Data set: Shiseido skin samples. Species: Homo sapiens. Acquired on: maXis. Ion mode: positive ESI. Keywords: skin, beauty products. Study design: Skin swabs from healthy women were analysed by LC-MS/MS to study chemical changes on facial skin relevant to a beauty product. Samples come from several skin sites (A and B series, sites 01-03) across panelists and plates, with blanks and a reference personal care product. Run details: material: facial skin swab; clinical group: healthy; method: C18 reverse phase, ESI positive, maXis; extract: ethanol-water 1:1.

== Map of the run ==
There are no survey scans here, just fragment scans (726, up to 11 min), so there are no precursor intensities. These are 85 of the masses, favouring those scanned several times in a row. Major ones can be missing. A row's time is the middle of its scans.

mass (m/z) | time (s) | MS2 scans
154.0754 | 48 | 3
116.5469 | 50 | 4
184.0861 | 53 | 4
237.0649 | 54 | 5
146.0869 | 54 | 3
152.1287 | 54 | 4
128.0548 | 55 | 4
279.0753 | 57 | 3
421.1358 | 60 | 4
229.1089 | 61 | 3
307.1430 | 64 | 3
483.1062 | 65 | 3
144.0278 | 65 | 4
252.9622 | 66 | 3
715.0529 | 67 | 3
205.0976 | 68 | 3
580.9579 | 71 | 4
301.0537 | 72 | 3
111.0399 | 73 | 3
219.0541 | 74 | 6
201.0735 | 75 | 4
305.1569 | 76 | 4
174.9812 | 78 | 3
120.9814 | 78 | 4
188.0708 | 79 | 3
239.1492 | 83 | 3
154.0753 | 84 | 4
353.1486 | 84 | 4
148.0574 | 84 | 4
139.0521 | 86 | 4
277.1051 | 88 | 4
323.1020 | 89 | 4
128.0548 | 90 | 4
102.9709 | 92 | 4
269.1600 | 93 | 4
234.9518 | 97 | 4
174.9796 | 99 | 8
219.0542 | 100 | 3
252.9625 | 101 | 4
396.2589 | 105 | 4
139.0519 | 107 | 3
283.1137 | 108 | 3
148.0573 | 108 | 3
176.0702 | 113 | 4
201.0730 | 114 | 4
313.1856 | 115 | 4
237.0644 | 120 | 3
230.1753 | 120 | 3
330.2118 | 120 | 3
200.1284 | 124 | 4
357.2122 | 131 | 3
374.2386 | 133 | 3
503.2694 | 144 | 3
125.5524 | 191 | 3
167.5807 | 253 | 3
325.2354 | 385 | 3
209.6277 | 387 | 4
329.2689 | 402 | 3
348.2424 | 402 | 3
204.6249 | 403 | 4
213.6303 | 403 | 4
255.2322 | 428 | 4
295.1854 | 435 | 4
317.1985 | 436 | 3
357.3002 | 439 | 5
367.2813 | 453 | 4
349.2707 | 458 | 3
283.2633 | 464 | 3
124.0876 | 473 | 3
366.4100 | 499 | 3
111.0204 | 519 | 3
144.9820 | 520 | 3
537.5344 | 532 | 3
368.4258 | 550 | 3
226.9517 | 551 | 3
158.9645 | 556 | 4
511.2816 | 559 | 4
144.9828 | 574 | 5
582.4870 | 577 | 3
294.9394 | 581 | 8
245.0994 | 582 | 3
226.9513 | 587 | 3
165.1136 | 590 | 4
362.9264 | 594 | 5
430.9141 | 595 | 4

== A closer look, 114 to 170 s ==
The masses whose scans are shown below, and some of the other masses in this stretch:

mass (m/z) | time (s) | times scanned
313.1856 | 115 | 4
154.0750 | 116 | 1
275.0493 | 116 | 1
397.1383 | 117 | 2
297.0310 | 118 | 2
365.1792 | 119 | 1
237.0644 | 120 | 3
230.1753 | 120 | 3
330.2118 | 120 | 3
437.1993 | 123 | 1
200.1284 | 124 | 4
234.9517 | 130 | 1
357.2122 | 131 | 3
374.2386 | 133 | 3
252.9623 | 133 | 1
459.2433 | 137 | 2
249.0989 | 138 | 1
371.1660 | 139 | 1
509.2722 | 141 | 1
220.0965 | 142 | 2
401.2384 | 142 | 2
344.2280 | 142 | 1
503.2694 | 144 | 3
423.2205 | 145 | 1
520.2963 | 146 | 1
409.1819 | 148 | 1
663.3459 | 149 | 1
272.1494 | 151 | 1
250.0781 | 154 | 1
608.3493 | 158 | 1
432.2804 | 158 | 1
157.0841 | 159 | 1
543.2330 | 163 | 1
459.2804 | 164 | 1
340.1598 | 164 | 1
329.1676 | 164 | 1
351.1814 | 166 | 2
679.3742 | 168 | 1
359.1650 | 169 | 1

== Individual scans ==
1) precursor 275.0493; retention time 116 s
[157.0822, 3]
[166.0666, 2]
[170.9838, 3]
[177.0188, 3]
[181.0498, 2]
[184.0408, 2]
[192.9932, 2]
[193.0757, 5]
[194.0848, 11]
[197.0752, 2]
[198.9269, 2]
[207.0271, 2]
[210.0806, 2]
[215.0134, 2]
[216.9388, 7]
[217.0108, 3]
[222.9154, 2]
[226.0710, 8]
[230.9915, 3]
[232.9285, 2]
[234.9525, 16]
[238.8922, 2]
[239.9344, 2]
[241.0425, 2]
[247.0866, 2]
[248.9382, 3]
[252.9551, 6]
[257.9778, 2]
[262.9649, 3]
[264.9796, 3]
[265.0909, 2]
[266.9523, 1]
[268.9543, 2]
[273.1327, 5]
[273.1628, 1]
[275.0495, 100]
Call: Ion formula probably C13H11N2O3S+.

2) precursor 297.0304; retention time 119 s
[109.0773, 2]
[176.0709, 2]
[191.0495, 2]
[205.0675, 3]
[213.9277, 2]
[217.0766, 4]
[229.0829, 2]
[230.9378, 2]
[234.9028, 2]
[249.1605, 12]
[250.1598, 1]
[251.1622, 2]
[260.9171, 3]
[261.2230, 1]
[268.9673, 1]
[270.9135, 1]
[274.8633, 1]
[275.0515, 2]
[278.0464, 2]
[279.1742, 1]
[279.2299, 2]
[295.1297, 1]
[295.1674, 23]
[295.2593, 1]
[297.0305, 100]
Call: Ion formula probably C13H10N2NaO3S+. Another ion of the same compound would help confirm this.

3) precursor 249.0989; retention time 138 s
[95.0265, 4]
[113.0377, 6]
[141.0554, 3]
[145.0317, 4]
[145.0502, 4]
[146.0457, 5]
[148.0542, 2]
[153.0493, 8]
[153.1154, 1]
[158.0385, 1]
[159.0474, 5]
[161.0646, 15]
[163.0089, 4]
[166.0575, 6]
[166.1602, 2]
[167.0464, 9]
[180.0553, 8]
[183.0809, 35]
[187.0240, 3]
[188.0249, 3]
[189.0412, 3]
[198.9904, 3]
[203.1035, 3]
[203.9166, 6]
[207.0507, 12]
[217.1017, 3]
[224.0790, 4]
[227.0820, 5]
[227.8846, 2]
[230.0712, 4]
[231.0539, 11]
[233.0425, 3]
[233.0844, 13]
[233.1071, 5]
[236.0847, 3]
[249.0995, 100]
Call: Precursor loses C3H6 to 207.0507.

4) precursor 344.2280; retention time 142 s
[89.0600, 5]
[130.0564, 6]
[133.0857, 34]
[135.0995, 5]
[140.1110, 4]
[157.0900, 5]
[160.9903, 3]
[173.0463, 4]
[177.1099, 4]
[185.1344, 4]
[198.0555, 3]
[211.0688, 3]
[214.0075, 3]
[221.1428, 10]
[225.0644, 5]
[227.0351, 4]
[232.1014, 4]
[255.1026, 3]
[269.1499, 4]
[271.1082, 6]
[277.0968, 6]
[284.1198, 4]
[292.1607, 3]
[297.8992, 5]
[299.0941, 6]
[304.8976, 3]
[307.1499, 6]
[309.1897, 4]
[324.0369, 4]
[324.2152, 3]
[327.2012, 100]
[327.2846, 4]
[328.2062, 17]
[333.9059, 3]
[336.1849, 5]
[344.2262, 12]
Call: Likely heptaethylene glycol, OCCOCCOCCOCCOCCOCCOCCO (C14H30O8, [M+NH4]+). Confidence 0.88. Class: Organooxygen compounds. A better scan would help confirm this.
Candidates for C14H30O8 [M+NH4]+, with the chance of each:
heptaethylene glycol, OCCOCCOCCOCCOCCOCCOCCO (0.88)
not listed (0.12)
Annotated peaks:
m/z 89.0600 C4H9O2+
m/z 133.0857 C6H13O3+
m/z 173.0463 C7H9O5+
m/z 327.2012 C14H31O8+ (loss of NH3)
m/z 344.2262 C14H34NO8+ precursor

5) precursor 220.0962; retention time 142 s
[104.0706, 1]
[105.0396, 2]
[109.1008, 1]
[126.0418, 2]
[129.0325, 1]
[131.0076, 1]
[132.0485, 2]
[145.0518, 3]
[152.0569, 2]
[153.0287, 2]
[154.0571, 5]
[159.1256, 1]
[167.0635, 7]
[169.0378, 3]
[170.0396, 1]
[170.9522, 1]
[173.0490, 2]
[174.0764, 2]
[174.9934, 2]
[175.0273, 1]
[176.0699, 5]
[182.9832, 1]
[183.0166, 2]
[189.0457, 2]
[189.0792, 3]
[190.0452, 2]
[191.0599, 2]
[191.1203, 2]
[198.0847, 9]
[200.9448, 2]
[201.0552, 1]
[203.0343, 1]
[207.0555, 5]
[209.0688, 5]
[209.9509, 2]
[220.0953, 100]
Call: Ion formula probably C12H14NO3+. A better scan would help confirm this.

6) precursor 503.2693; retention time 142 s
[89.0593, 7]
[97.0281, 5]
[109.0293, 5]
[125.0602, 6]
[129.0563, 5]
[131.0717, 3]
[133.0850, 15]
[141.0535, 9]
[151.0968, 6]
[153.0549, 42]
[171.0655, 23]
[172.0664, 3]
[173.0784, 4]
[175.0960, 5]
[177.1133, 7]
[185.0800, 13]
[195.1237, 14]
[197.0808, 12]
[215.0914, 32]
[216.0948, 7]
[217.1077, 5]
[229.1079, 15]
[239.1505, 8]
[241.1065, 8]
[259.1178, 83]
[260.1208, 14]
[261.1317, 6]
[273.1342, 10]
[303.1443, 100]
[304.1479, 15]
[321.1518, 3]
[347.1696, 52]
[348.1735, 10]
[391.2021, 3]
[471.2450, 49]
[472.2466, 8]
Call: Precursor loses CH4O to 471.2450. Small ions: 89.0593 C4H9O2+.

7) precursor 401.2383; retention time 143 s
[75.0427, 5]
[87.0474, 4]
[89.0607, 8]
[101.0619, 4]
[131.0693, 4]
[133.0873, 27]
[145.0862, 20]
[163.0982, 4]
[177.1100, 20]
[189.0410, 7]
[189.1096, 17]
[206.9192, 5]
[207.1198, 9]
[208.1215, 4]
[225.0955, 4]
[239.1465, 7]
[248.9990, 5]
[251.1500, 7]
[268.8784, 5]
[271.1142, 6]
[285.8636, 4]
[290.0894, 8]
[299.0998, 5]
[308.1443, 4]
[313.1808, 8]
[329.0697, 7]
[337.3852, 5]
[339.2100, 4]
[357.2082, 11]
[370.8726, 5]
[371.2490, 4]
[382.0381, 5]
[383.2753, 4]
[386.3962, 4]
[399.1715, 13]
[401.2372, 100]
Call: C17H37O10+; most likely C17H36O10 as [M+H]+. No structure assigned.

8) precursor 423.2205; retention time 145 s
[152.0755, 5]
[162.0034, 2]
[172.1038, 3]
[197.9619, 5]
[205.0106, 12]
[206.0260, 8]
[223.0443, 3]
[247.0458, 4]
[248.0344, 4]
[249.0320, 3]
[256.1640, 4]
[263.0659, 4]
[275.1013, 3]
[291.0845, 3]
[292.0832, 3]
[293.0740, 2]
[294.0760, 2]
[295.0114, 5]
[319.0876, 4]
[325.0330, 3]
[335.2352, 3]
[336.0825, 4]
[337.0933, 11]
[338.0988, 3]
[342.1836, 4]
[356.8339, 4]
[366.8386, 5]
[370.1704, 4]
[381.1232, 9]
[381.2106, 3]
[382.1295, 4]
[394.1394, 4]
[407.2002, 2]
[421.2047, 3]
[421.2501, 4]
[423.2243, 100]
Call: Appears at about the same time as scan 7, and the two masses fit one molecule, C17H36O10, as [M+H]+ there and [M+Na]+ here. So this ion is probably C17H36NaO10+.

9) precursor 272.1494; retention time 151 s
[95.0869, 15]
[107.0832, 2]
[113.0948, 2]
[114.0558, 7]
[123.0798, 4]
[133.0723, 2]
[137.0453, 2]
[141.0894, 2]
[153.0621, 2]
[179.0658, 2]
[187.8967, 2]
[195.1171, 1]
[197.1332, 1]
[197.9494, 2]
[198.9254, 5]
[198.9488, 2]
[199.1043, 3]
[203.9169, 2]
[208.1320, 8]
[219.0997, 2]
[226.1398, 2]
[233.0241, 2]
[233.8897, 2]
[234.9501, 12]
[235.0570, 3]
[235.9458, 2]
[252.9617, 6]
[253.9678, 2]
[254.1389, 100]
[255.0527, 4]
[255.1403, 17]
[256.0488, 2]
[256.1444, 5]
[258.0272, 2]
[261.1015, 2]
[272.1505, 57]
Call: Precursor loses H2O to 254.1389. Tentative formulas, best first: C13H22NO5+ 0.87. Top candidate: [M+H]+ of C13H21NO5. Under C13H22NO5+: fragment formulas: 254.1389 C13H20NO4+, 208.1320 C12H18NO2+, 123.0798 C8H11O+, 114.0558 C5H8NO2+, 95.0869 C7H11+.

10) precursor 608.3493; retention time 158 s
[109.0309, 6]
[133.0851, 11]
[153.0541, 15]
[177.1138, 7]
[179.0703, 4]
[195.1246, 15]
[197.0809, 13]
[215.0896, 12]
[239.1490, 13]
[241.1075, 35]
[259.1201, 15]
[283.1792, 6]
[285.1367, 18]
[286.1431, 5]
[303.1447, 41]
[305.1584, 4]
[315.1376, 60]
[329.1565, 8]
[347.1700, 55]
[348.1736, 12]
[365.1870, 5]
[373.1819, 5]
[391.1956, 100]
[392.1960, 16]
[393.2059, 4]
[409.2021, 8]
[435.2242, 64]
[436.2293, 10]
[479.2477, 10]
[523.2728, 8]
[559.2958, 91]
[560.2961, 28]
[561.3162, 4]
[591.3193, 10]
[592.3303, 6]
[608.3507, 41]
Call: Precursor loses NH3 to 591.3193.

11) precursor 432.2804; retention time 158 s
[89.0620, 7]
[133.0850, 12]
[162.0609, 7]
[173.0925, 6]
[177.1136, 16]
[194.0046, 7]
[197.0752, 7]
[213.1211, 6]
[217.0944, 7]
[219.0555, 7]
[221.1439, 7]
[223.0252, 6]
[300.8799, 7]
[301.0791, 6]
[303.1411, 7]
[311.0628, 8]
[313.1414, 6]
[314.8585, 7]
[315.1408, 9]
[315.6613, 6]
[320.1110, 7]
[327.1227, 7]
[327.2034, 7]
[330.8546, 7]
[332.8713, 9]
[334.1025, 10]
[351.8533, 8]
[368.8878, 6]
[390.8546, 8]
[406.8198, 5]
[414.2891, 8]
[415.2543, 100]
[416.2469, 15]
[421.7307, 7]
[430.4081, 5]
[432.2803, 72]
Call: Likely Nonaethylene glycol, OCCOCCOCCOCCOCCOCCOCCOCCOCCO (C18H38O10, [M+NH4]+). A better scan would help confirm this. Confidence 0.79.
Candidates for C18H38O10 [M+NH4]+, with the chance of each:
Nonaethylene glycol, OCCOCCOCCOCCOCCOCCOCCOCCOCCO (0.79)
not listed (0.21)
Annotated peaks:
m/z 133.0850 C6H13O3+
m/z 177.1136 C8H17O4+
m/z 327.2034 C14H31O8+
m/z 415.2543 C18H39O10+ (loss of NH3)
m/z 416.2469 C17H38NO10+ (loss of CH4)
m/z 432.2803 C18H42NO10+ precursor

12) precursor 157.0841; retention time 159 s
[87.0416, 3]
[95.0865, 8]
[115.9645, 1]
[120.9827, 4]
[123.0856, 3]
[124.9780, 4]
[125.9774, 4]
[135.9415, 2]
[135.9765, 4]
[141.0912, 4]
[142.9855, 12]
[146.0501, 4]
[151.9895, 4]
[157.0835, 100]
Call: Ion formula probably C6H14NaO3+. A better scan would help confirm this.

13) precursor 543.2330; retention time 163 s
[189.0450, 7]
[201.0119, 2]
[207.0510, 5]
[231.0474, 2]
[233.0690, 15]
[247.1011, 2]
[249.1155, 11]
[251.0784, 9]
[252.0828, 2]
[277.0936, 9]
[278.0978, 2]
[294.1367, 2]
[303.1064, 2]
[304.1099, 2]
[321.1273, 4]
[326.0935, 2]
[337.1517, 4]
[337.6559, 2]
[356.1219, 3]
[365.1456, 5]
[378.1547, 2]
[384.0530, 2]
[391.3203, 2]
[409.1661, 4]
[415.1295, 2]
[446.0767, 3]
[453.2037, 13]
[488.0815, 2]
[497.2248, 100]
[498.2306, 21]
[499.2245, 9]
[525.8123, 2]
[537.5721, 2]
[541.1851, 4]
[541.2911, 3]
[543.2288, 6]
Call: Precursor loses CH2O2 to 497.2248. Tentative formulas, best first: C28H35N2O9+ 0.35.

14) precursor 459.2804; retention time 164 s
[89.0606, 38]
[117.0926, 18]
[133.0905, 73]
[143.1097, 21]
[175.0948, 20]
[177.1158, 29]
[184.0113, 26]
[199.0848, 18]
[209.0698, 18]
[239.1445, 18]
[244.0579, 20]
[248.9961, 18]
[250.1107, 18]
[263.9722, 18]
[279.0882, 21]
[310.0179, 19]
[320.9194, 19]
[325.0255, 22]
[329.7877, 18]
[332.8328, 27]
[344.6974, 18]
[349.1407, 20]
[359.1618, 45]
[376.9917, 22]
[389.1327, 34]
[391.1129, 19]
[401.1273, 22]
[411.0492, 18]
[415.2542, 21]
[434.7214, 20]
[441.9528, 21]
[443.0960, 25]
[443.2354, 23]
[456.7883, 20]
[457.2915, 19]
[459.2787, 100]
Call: Composition C20H43O11+; not identified further. A better scan would help confirm this. Much of the strong signal is not assigned to this ion.

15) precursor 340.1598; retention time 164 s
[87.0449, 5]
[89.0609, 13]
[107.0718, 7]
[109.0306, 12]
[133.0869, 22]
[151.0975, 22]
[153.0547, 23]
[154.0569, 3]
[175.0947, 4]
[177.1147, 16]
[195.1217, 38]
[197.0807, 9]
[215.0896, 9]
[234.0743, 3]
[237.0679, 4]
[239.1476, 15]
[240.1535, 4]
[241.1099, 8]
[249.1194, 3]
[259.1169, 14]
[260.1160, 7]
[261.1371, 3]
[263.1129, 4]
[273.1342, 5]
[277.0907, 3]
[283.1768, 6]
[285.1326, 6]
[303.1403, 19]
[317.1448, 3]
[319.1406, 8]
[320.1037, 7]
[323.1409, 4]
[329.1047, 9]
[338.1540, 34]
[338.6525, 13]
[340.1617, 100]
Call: Small ions: 89.0609 C4H9O2+, 87.0449 C4H7O2+.

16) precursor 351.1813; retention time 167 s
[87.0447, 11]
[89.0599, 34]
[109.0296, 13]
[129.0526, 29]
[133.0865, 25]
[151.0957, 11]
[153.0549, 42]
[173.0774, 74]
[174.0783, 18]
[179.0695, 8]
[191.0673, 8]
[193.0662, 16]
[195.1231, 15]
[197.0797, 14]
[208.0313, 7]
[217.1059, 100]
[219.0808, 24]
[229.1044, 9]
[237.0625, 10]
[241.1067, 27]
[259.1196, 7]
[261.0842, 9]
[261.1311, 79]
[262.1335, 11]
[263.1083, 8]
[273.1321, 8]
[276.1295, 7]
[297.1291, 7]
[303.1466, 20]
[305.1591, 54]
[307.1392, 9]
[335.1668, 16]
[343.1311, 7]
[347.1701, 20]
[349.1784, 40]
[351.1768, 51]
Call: Small ions: 89.0599 C4H9O2+, 87.0447 C4H7O2+.

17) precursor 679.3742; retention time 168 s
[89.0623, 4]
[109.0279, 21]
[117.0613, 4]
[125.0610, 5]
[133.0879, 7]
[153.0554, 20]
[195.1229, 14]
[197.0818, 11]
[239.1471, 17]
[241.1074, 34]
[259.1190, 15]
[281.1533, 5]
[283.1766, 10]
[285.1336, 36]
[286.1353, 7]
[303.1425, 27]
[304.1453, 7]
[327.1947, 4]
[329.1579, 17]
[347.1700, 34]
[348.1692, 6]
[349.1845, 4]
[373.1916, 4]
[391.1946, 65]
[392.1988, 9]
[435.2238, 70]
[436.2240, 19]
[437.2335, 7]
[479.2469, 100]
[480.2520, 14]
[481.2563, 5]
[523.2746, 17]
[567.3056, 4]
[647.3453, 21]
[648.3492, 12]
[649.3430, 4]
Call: Precursor loses CH4O to 647.3453. Tentative formulas, best first: C36H55O12+ 0.10.

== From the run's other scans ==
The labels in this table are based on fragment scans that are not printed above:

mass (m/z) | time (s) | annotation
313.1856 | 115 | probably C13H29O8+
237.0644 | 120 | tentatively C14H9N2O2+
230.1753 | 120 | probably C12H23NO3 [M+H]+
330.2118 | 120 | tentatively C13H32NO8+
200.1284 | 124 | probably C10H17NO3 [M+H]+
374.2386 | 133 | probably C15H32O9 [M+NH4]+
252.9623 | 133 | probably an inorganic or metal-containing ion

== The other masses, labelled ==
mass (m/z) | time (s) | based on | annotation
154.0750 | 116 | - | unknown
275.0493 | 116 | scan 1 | tentatively C13H11N2O3S+
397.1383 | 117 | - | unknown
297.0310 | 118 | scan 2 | tentatively C13H10N2NaO3S+
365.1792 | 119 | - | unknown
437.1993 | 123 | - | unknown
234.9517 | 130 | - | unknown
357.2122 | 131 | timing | probably [M+H]+ of the molecule that gives 374.2386 (C15H32O9)
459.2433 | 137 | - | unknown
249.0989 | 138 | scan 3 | unknown
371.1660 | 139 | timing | probably [M+2Na-H]+ of the molecule that gives 344.2280 (likely heptaethylene glycol), usually a lab contaminant
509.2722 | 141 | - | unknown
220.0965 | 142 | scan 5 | tentatively C12H14NO3+
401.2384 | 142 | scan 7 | probably C17H36O10 [M+H]+
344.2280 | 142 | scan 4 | likely heptaethylene glycol, C14H30O8 [M+NH4]+, usually a lab contaminant
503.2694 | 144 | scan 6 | unknown
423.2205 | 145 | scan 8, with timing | probably [M+Na]+ of the molecule that gives 401.2384 (C17H36O10)
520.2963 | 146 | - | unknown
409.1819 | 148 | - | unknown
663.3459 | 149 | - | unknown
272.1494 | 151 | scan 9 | unknown
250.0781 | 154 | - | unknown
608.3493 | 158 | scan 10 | unknown
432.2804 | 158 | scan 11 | likely Nonaethylene glycol, C18H38O10 [M+NH4]+, usually a lab contaminant
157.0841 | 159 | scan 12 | tentatively C6H14NaO3+
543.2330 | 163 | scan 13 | unknown
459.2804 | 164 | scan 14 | probably C20H43O11+ (the spectrum may be mixed)
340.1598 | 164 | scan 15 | unknown
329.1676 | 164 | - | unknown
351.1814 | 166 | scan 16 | unknown
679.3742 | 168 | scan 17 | unknown
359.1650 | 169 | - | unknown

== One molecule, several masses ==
- At 133 s, 2 masses probably come from one molecule, C15H32O9: 374.2386 [M+NH4]+ and 357.2122 [M+H]+.
- At 142 s, 2 masses probably come from one molecule, C17H36O10: 401.2384 [M+H]+ and 423.2205 [M+Na]+.
- At 142 s, 2 masses probably come from one molecule, likely heptaethylene glycol (C14H30O8), usually a lab contaminant: 344.2280 [M+NH4]+ and 371.1660 [M+2Na-H]+.